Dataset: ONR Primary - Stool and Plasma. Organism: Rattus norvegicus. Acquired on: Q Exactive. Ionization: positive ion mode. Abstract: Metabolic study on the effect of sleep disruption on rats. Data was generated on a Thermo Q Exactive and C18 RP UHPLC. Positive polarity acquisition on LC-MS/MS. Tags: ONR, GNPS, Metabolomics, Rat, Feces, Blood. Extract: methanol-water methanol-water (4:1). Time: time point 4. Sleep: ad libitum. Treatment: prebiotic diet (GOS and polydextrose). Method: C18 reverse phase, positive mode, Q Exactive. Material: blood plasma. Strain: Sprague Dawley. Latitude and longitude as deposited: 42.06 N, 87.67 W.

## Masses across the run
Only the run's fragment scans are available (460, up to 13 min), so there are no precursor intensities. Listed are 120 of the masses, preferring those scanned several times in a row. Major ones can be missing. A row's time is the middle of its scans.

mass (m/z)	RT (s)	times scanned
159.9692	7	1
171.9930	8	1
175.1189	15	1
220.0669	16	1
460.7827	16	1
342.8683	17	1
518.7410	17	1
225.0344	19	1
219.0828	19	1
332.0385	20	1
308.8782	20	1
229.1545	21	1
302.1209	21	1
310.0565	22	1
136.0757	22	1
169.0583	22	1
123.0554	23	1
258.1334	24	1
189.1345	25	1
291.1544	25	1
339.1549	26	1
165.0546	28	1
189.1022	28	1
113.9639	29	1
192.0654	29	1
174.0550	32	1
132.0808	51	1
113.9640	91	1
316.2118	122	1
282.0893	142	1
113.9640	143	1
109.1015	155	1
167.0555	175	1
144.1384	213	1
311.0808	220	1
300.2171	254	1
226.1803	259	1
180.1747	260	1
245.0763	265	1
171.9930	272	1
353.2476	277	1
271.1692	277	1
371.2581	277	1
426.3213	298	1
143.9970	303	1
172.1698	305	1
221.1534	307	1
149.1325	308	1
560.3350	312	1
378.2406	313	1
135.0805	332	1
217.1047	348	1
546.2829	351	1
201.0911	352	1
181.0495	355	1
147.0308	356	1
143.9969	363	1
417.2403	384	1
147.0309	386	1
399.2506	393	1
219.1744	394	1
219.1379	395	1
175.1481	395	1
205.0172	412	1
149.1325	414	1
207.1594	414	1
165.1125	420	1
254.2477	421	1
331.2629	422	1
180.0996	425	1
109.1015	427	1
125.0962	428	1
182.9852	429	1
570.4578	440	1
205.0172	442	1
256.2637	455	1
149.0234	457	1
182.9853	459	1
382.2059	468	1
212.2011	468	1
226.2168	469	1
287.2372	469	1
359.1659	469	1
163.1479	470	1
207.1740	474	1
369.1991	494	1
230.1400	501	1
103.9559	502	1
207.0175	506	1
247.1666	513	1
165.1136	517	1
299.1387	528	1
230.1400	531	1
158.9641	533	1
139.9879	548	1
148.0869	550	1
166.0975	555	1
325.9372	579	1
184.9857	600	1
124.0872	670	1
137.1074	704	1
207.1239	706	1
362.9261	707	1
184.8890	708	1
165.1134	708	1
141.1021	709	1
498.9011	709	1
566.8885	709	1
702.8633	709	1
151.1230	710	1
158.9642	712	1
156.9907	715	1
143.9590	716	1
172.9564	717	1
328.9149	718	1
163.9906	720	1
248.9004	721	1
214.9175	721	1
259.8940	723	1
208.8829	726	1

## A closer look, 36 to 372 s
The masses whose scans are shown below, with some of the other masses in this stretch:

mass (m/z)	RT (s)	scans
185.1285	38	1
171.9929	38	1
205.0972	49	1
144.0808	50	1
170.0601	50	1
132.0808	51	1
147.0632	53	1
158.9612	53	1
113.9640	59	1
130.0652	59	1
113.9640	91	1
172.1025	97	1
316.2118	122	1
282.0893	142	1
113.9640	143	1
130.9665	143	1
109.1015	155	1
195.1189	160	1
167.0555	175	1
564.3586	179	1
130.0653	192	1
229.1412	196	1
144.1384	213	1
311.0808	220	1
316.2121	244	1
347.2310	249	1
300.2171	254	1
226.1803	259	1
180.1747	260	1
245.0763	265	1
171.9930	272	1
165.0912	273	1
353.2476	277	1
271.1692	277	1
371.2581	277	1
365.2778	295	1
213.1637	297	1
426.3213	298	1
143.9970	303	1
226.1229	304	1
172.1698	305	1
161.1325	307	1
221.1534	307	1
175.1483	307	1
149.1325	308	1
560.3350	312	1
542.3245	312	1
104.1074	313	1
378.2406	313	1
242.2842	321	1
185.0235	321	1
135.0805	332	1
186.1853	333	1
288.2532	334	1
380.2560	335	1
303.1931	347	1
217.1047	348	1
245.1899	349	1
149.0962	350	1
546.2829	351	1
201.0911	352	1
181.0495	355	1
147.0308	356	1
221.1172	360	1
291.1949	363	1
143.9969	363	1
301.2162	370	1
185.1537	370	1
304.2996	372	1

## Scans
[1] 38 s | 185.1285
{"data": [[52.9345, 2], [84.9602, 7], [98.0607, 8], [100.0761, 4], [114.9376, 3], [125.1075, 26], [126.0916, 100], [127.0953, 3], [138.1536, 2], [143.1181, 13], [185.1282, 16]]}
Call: Ion C9H17N2O2+, likely [M+H]+ of C9H16N2O2; structure open.
Chance of each structure for C9H16N2O2 [M+H]+:
- N-[3-(2-oxopyrrolidin-1-yl)propyl]acetamide, CC(=O)NCCCN1CCCC1=O, p=0.44
- something else, p=0.56
Assigned peaks:
- m/z 185.1282 precursor
- m/z 143.1181 C7H15N2O+ loss of C2H2O
- m/z 126.0916 C7H12NO+ loss of C2H5NO
- m/z 125.1075 C7H13N2+ loss of C2H4O2
- m/z 98.0607 C5H8NO+ loss of C4H9NO

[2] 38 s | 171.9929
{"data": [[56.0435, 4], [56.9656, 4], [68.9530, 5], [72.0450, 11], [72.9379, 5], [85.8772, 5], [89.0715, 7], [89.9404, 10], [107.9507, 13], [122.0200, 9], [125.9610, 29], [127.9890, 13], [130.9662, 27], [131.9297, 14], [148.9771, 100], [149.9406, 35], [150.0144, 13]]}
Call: Likely inorganic or metal-containing ion.

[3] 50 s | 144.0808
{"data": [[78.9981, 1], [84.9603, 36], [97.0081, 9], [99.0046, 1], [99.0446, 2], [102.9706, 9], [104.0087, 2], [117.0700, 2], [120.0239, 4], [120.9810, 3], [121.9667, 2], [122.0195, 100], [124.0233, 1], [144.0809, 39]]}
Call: Ion formula C10H10N+; adduct and structure open. May be an in-source fragment. Some main peaks are unassigned, so the spectrum may be mixed.

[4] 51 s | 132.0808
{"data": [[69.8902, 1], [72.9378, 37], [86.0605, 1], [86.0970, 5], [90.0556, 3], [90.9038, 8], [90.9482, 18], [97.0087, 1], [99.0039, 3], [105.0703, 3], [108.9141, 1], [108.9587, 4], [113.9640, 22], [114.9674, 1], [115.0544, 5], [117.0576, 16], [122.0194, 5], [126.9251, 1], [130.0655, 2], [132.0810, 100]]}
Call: Ion formula C9H10N+; adduct and structure open.

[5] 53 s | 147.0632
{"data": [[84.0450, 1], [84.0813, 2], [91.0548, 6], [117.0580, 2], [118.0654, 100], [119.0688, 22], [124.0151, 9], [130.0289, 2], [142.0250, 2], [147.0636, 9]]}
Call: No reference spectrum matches. Formula: undetermined.

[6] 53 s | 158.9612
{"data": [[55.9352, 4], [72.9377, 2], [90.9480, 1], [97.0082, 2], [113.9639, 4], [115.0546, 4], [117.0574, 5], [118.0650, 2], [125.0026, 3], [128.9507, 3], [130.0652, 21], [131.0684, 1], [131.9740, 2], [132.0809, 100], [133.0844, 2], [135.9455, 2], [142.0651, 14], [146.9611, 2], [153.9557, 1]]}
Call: Likely iron adduct ion: FeC3H5NO3+. This scan alone may not settle the call.

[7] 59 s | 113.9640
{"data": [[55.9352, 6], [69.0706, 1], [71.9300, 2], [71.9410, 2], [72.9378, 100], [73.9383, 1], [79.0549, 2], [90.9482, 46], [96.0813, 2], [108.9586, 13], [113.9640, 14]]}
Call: Likely iron adduct ion: FeC2H4NO+.

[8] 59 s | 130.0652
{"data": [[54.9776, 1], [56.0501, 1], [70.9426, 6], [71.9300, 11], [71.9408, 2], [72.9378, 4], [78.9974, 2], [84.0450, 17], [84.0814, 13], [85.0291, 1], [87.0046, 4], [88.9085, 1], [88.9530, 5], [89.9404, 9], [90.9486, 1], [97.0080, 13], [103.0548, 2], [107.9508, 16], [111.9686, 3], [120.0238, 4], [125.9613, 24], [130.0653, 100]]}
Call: Ion formula probably C9H8N+. May be an in-source fragment.

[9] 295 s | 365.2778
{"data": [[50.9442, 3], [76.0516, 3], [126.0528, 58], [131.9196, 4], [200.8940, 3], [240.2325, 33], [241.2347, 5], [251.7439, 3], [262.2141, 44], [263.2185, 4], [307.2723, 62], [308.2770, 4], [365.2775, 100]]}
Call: [M+Na]+ of C19H38N2O3: Lauramidopropyl betaine, CCCCCCCCCCCC(=O)NCCC[N+](C)(C)CC(=O)[O-], or an isomer much like it.
Assigned peaks:
- m/z 365.2775 precursor
- m/z 307.2723 C17H36N2NaO+ loss of C2H2O2
- m/z 262.2141 C15H29NNaO+
- m/z 240.2325 C15H30NO+
- m/z 126.0528 C4H9NNaO2+

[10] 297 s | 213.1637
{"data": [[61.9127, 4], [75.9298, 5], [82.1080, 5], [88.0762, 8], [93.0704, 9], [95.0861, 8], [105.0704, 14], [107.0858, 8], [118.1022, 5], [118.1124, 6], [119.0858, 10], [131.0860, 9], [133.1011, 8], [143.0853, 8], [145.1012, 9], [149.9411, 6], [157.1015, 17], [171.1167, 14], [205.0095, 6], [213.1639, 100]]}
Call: Ion formula C16H21+; adduct and structure open.
Assigned peaks:
- m/z 213.1639 precursor
- m/z 171.1167 C13H15+ loss of C3H6
- m/z 157.1015 C12H13+ loss of C4H8
- m/z 145.1012 C11H13+ loss of C5H8
- m/z 143.0853 C11H11+ loss of C5H10
- m/z 133.1011 C10H13+ loss of C6H8
- m/z 131.0860 C10H11+ loss of C6H10
- m/z 119.0858 C9H11+ loss of C7H10
- m/z 107.0858 C8H11+
- m/z 105.0704 C8H9+
- m/z 95.0861 C7H11+
- m/z 93.0704 C7H9+

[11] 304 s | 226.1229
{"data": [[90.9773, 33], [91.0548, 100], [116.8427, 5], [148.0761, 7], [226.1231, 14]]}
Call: Ion formula C15H16NO+; adduct and structure open.
Assigned peaks:
- m/z 226.1231 precursor
- m/z 148.0761 C9H10NO+ loss of C6H6
- m/z 91.0548 C7H7+

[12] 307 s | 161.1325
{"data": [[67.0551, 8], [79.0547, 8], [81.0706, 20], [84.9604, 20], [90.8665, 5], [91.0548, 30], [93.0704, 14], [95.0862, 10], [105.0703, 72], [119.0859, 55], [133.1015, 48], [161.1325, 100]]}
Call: Ion formula C12H17+; adduct and structure open.
Assigned peaks:
- m/z 161.1325 precursor
- m/z 133.1015 C10H13+ loss of C2H4
- m/z 119.0859 C9H11+ loss of C3H6
- m/z 105.0703 C8H9+ loss of C4H8
- m/z 95.0862 C7H11+ loss of C5H6
- m/z 93.0704 C7H9+ loss of C5H8
- m/z 91.0548 C7H7+ loss of C5H10
- m/z 81.0706 C6H9+ loss of C6H8
- m/z 79.0547 C6H7+ loss of C6H10
- m/z 67.0551 C5H7+ loss of C7H10

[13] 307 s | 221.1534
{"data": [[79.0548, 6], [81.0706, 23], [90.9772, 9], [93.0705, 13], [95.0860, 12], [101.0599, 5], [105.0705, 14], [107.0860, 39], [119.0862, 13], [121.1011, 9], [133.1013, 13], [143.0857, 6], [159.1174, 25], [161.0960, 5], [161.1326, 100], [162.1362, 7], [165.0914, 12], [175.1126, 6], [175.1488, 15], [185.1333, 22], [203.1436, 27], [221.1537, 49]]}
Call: Ion C14H21O2+, likely [M+H]+ of C14H20O2; structure open.
Assigned peaks:
- m/z 221.1537 precursor
- m/z 203.1436 C14H19O+ loss of H2O
- m/z 185.1333 C14H17+ loss of 2 H2O
- m/z 175.1488 C13H19+ loss of CH2O2
- m/z 175.1126 C12H15O+ loss of C2H6O
- m/z 165.0914 C10H13O2+ loss of C4H8
- m/z 161.1326 C12H17+ loss of C2H4O2
- m/z 161.0960 C11H13O+ loss of C3H8O
- m/z 159.1174 C12H15+ loss of C2H6O2
- m/z 143.0857 C11H11+
- m/z 133.1013 C10H13+ loss of C4H8O2
- m/z 121.1011 C9H13+
- m/z 119.0862 C9H11+
- m/z 107.0860 C8H11+
- m/z 105.0705 C8H9+
- m/z 101.0599 C5H9O2+
- m/z 95.0860 C7H11+
- m/z 93.0705 C7H9+
- m/z 81.0706 C6H9+
- m/z 79.0548 C6H7+

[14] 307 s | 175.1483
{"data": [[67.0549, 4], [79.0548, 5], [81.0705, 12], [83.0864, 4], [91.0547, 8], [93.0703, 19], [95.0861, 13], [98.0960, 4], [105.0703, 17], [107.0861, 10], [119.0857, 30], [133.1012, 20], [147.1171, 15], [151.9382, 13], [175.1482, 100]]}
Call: Ion formula C13H19+; adduct and structure open.
Assigned peaks:
- m/z 175.1482 precursor
- m/z 147.1171 C11H15+ loss of C2H4
- m/z 133.1012 C10H13+ loss of C3H6
- m/z 119.0857 C9H11+ loss of C4H8
- m/z 107.0861 C8H11+ loss of C5H8
- m/z 105.0703 C8H9+ loss of C5H10
- m/z 95.0861 C7H11+ loss of C6H8
- m/z 93.0703 C7H9+ loss of C6H10
- m/z 91.0547 C7H7+ loss of C6H12
- m/z 83.0864 C6H11+ loss of C7H8
- m/z 81.0705 C6H9+ loss of C7H10
- m/z 79.0548 C6H7+ loss of C7H12
- m/z 67.0549 C5H7+

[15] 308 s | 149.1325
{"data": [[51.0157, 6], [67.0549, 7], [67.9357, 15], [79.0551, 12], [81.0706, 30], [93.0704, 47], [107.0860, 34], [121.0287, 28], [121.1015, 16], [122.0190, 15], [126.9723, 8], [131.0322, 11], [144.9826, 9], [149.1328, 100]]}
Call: Ion formula C11H17+; adduct and structure open.
Assigned peaks:
- m/z 149.1328 precursor
- m/z 121.1015 C9H13+ loss of C2H4
- m/z 107.0860 C8H11+ loss of C3H6
- m/z 93.0704 C7H9+ loss of C4H8
- m/z 81.0706 C6H9+ loss of C5H8
- m/z 79.0551 C6H7+ loss of C5H10
- m/z 67.0549 C5H7+ loss of C6H10

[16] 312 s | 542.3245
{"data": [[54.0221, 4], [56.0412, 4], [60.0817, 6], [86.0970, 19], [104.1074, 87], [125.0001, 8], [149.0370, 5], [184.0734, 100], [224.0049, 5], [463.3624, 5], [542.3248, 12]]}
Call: Lipid: LPC 20:5 (C28H48NO7P, [M+H]+).
Assigned peaks:
- m/z 542.3248 precursor
- m/z 184.0734 C5H15NO4P+
- m/z 149.0370 C5H10O3P+
- m/z 125.0001 C2H6O4P+
- m/z 104.1074 C5H14NO+
- m/z 86.0970 C5H12N+
- m/z 60.0817 C3H10N+

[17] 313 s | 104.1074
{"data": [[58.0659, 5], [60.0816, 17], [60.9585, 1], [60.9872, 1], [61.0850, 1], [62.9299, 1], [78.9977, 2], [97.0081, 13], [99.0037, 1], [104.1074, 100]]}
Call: Ion formula C5H14NO+; adduct and structure open. May be an in-source fragment.
Assigned peaks:
- m/z 104.1074 precursor
- m/z 60.0816 C3H10N+ loss of C2H4O
- m/z 58.0659 C3H8N+ loss of C2H6O

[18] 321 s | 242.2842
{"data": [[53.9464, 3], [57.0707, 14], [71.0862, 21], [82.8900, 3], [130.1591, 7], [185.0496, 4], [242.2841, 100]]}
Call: Ion formula C16H36N+; adduct and structure open.
Assigned peaks:
- m/z 242.2841 precursor
- m/z 130.1591 C8H20N+
- m/z 71.0862 C5H11+
- m/z 57.0707 C4H9+

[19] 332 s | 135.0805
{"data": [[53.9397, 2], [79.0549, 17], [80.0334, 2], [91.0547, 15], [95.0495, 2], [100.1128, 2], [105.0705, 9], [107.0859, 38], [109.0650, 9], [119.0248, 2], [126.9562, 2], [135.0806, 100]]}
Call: Ion formula C9H11O+; adduct and structure open.
Assigned peaks:
- m/z 135.0806 precursor
- m/z 109.0650 C7H9O+ loss of C2H2
- m/z 107.0859 C8H11+ loss of CO
- m/z 105.0705 C8H9+ loss of CH2O
- m/z 95.0495 C6H7O+ loss of C3H4
- m/z 91.0547 C7H7+ loss of C2H4O
- m/z 79.0549 C6H7+ loss of C3H4O

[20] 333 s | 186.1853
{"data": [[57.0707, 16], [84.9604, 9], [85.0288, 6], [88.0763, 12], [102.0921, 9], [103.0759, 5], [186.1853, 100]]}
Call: Ion C11H24NO+, likely [M+H]+ of C11H23NO; structure open.
Assigned peaks:
- m/z 186.1853 precursor
- m/z 102.0921 C5H12NO+ loss of C6H12
- m/z 88.0763 C4H10NO+ loss of C7H14
- m/z 57.0707 C4H9+

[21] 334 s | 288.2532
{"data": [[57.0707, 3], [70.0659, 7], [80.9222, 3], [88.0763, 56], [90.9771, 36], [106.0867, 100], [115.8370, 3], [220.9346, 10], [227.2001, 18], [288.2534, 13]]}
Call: [M+H]+ of C16H33NO3: Lauryl diethanolamide, CCCCCCCCCCCC(=O)N(CCO)CCO, or an isomer much like it. Likely class: Fatty Acyls.
Assigned peaks:
- m/z 288.2534 precursor
- m/z 106.0867 C4H12NO2+
- m/z 88.0763 C4H10NO+
- m/z 70.0659 C4H8N+

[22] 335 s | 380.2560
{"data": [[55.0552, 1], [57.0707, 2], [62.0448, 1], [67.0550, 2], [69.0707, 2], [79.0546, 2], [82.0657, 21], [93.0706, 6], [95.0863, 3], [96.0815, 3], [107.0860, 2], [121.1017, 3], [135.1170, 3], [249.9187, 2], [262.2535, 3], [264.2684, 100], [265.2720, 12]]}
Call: C18H38NO5P, seen as [M+H]+: SPBP 18:1;O2.
Assigned peaks:
- m/z 135.1170 C10H15+
- m/z 121.1017 C9H13+
- m/z 107.0860 C8H11+
- m/z 96.0815 C6H10N+
- m/z 95.0863 C7H11+
- m/z 93.0706 C7H9+
- m/z 82.0657 C5H8N+
- m/z 79.0546 C6H7+
- m/z 69.0707 C5H9+
- m/z 67.0550 C5H7+
- m/z 57.0707 C4H9+

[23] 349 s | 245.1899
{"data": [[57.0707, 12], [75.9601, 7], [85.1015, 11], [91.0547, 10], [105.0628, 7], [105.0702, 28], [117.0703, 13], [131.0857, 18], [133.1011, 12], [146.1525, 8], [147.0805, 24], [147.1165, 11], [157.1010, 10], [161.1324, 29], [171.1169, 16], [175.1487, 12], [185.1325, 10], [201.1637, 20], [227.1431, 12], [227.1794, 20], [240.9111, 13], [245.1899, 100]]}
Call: Ion formula C17H25O+; adduct and structure open.
Chance of each structure for C17H26O2 [M+H-H2O]+:
- 5-(4-hexylphenyl)pentanoic acid, CCCCCCc1ccc(CCCCC(=O)O)cc1, p=0.06
- 6-(4-pentylphenyl)hexanoic acid, CCCCCc1ccc(CCCCCC(=O)O)cc1, p=0.05
- something else, p=0.89
Assigned peaks:
- m/z 245.1899 precursor
- m/z 227.1794 C17H23+ loss of H2O
- m/z 201.1637 C15H21+ loss of C2H4O
- m/z 185.1325 C14H17+ loss of C3H8O
- m/z 175.1487 C13H19+ loss of C4H6O
- m/z 171.1169 C13H15+ loss of C4H10O
- m/z 161.1324 C12H17+ loss of C5H8O
- m/z 157.1010 C12H13+ loss of C5H12O
- m/z 147.1165 C11H15+ loss of C6H10O
- m/z 147.0805 C10H11O+ loss of C7H14
- m/z 133.1011 C10H13+
- m/z 131.0857 C10H11+
- m/z 117.0703 C9H9+
- m/z 105.0702 C8H9+
- m/z 91.0547 C7H7+
- m/z 85.1015 C6H13+
- m/z 57.0707 C4H9+

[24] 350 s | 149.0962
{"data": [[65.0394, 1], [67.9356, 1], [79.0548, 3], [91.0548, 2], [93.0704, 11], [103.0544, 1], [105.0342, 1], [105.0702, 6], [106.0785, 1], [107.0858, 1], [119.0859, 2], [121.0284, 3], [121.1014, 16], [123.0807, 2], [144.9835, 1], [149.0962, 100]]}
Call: Ion formula C10H13O+; adduct and structure open.
Assigned peaks:
- m/z 149.0962 precursor
- m/z 123.0807 C8H11O+ loss of C2H2
- m/z 121.1014 C9H13+ loss of CO
- m/z 119.0859 C9H11+ loss of CH2O
- m/z 105.0702 C8H9+ loss of C2H4O
- m/z 105.0342 C7H5O+ loss of C3H8
- m/z 103.0544 C8H7+ loss of C2H6O
- m/z 93.0704 C7H9+ loss of C3H4O
- m/z 91.0548 C7H7+ loss of C3H6O
- m/z 79.0548 C6H7+ loss of C4H6O
- m/z 65.0394 C5H5+ loss of C5H8O

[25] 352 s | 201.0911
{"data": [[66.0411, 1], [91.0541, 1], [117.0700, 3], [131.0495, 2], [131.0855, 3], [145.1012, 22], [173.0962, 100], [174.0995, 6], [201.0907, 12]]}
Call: Ion formula C13H13O2+; adduct and structure open.
Assigned peaks:
- m/z 201.0907 precursor
- m/z 173.0962 C12H13O+ loss of CO
- m/z 145.1012 C11H13+ loss of C2O2

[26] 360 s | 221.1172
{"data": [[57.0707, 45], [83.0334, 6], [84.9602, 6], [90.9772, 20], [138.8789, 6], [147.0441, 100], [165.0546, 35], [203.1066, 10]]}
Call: Ion C13H17O3+, likely [M+H]+ of C13H16O3; structure open.
Chance of each structure for C13H16O3 [M+H]+:
- 3-(3-tert-butyl-4-hydroxyphenyl)prop-2-enoic acid, CC(C)(C)c1cc(C=CC(=O)O)ccc1O, p=0.47
- 3-(4-butoxyphenyl)prop-2-enoic acid, CCCCOc1ccc(C=CC(=O)O)cc1, p=0.06
- 3-(5-tert-butyl-2-hydroxyphenyl)prop-2-enoic acid, CC(C)(C)c1ccc(O)c(C=CC(=O)O)c1, p=0.05
- 3-[4-(2-methylpropoxy)phenyl]prop-2-enoic acid, CC(C)COc1ccc(C=CC(=O)O)cc1, p=0.04
- something else, p=0.38
Assigned peaks:
- m/z 203.1066 C13H15O2+ loss of H2O
- m/z 165.0546 C9H9O3+ loss of C4H8
- m/z 147.0441 C9H7O2+ loss of C4H10O
- m/z 57.0707 C4H9+

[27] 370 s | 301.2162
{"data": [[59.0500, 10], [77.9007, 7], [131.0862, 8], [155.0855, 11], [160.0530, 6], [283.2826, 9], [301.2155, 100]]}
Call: Ion formula C20H29O2+; adduct and structure open.
Chance of each structure for C20H28O2 [M+H]+:
- CC(CO)c1ccc2c(c1)CCC1C(C)(C)C(=O)CCC21C, p=0.09
- CC(C)(O)c1ccc2c(c1)CCC1C(C)(C)C(=O)CCC21C, p=0.06
- something else, p=0.85
Assigned peaks:
- m/z 301.2155 precursor
- m/z 160.0530 C10H8O2+•
- m/z 155.0855 C12H11+
- m/z 131.0862 C10H11+
- m/z 59.0500 C3H7O+

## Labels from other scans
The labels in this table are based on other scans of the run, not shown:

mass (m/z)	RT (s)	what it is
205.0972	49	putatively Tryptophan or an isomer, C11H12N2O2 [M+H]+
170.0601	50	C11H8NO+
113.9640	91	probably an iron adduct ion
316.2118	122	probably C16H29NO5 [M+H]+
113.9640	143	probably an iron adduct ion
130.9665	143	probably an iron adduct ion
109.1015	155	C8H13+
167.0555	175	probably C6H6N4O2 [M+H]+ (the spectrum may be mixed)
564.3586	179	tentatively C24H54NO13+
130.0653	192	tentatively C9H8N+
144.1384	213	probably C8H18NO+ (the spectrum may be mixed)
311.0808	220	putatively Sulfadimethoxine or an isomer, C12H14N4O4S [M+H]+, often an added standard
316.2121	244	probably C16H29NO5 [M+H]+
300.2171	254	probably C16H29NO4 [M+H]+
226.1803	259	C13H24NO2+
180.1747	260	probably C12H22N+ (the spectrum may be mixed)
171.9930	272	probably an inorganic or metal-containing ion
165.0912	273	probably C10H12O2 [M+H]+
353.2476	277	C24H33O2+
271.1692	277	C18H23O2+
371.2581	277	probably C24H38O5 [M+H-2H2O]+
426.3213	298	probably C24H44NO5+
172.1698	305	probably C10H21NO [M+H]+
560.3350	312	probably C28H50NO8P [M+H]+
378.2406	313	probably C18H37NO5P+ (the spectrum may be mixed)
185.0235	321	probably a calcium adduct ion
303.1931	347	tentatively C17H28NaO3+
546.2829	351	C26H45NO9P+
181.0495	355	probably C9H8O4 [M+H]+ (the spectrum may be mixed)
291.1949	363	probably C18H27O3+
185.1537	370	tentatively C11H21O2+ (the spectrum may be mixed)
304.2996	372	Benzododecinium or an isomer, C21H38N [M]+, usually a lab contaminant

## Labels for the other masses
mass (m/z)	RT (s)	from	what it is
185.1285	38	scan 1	probably C9H16N2O2 [M+H]+
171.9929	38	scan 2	probably an inorganic or metal-containing ion
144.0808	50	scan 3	probably C10H10N+ (the spectrum may be mixed)
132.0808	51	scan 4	probably C9H10N+
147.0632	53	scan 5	not assigned
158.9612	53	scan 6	probably an iron adduct ion
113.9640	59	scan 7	probably an iron adduct ion
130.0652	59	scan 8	tentatively C9H8N+
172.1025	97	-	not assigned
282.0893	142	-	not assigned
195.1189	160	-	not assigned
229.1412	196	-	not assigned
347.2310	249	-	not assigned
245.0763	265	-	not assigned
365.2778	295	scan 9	Lauramidopropyl betaine or an isomer, C19H38N2O3 [M+Na]+, usually a lab contaminant
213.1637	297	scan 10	C16H21+
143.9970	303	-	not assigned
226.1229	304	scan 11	C15H16NO+
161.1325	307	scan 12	C12H17+
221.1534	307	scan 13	probably C14H20O2 [M+H]+
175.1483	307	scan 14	C13H19+
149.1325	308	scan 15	C11H17+
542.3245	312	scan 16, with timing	LPC 20:5, C28H48NO7P [M+H]+, though it may just be [M+H-H2O]+ of the molecule that gives 560.3350 (C28H50NO8P)
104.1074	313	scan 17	C5H14NO+
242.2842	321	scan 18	C16H36N+
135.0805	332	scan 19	C9H11O+
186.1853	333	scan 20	probably C11H23NO [M+H]+
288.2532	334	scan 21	Lauryl diethanolamide or an isomer, C16H33NO3 [M+H]+, usually a lab contaminant
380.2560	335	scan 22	putatively SPBP 18:1;O2, C18H38NO5P [M+H]+
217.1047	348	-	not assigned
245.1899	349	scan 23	C17H25O+
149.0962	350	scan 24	C10H13O+
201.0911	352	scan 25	C13H13O2+
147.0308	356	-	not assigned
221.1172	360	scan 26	probably C13H16O3 [M+H]+
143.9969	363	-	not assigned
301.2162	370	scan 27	C20H29O2+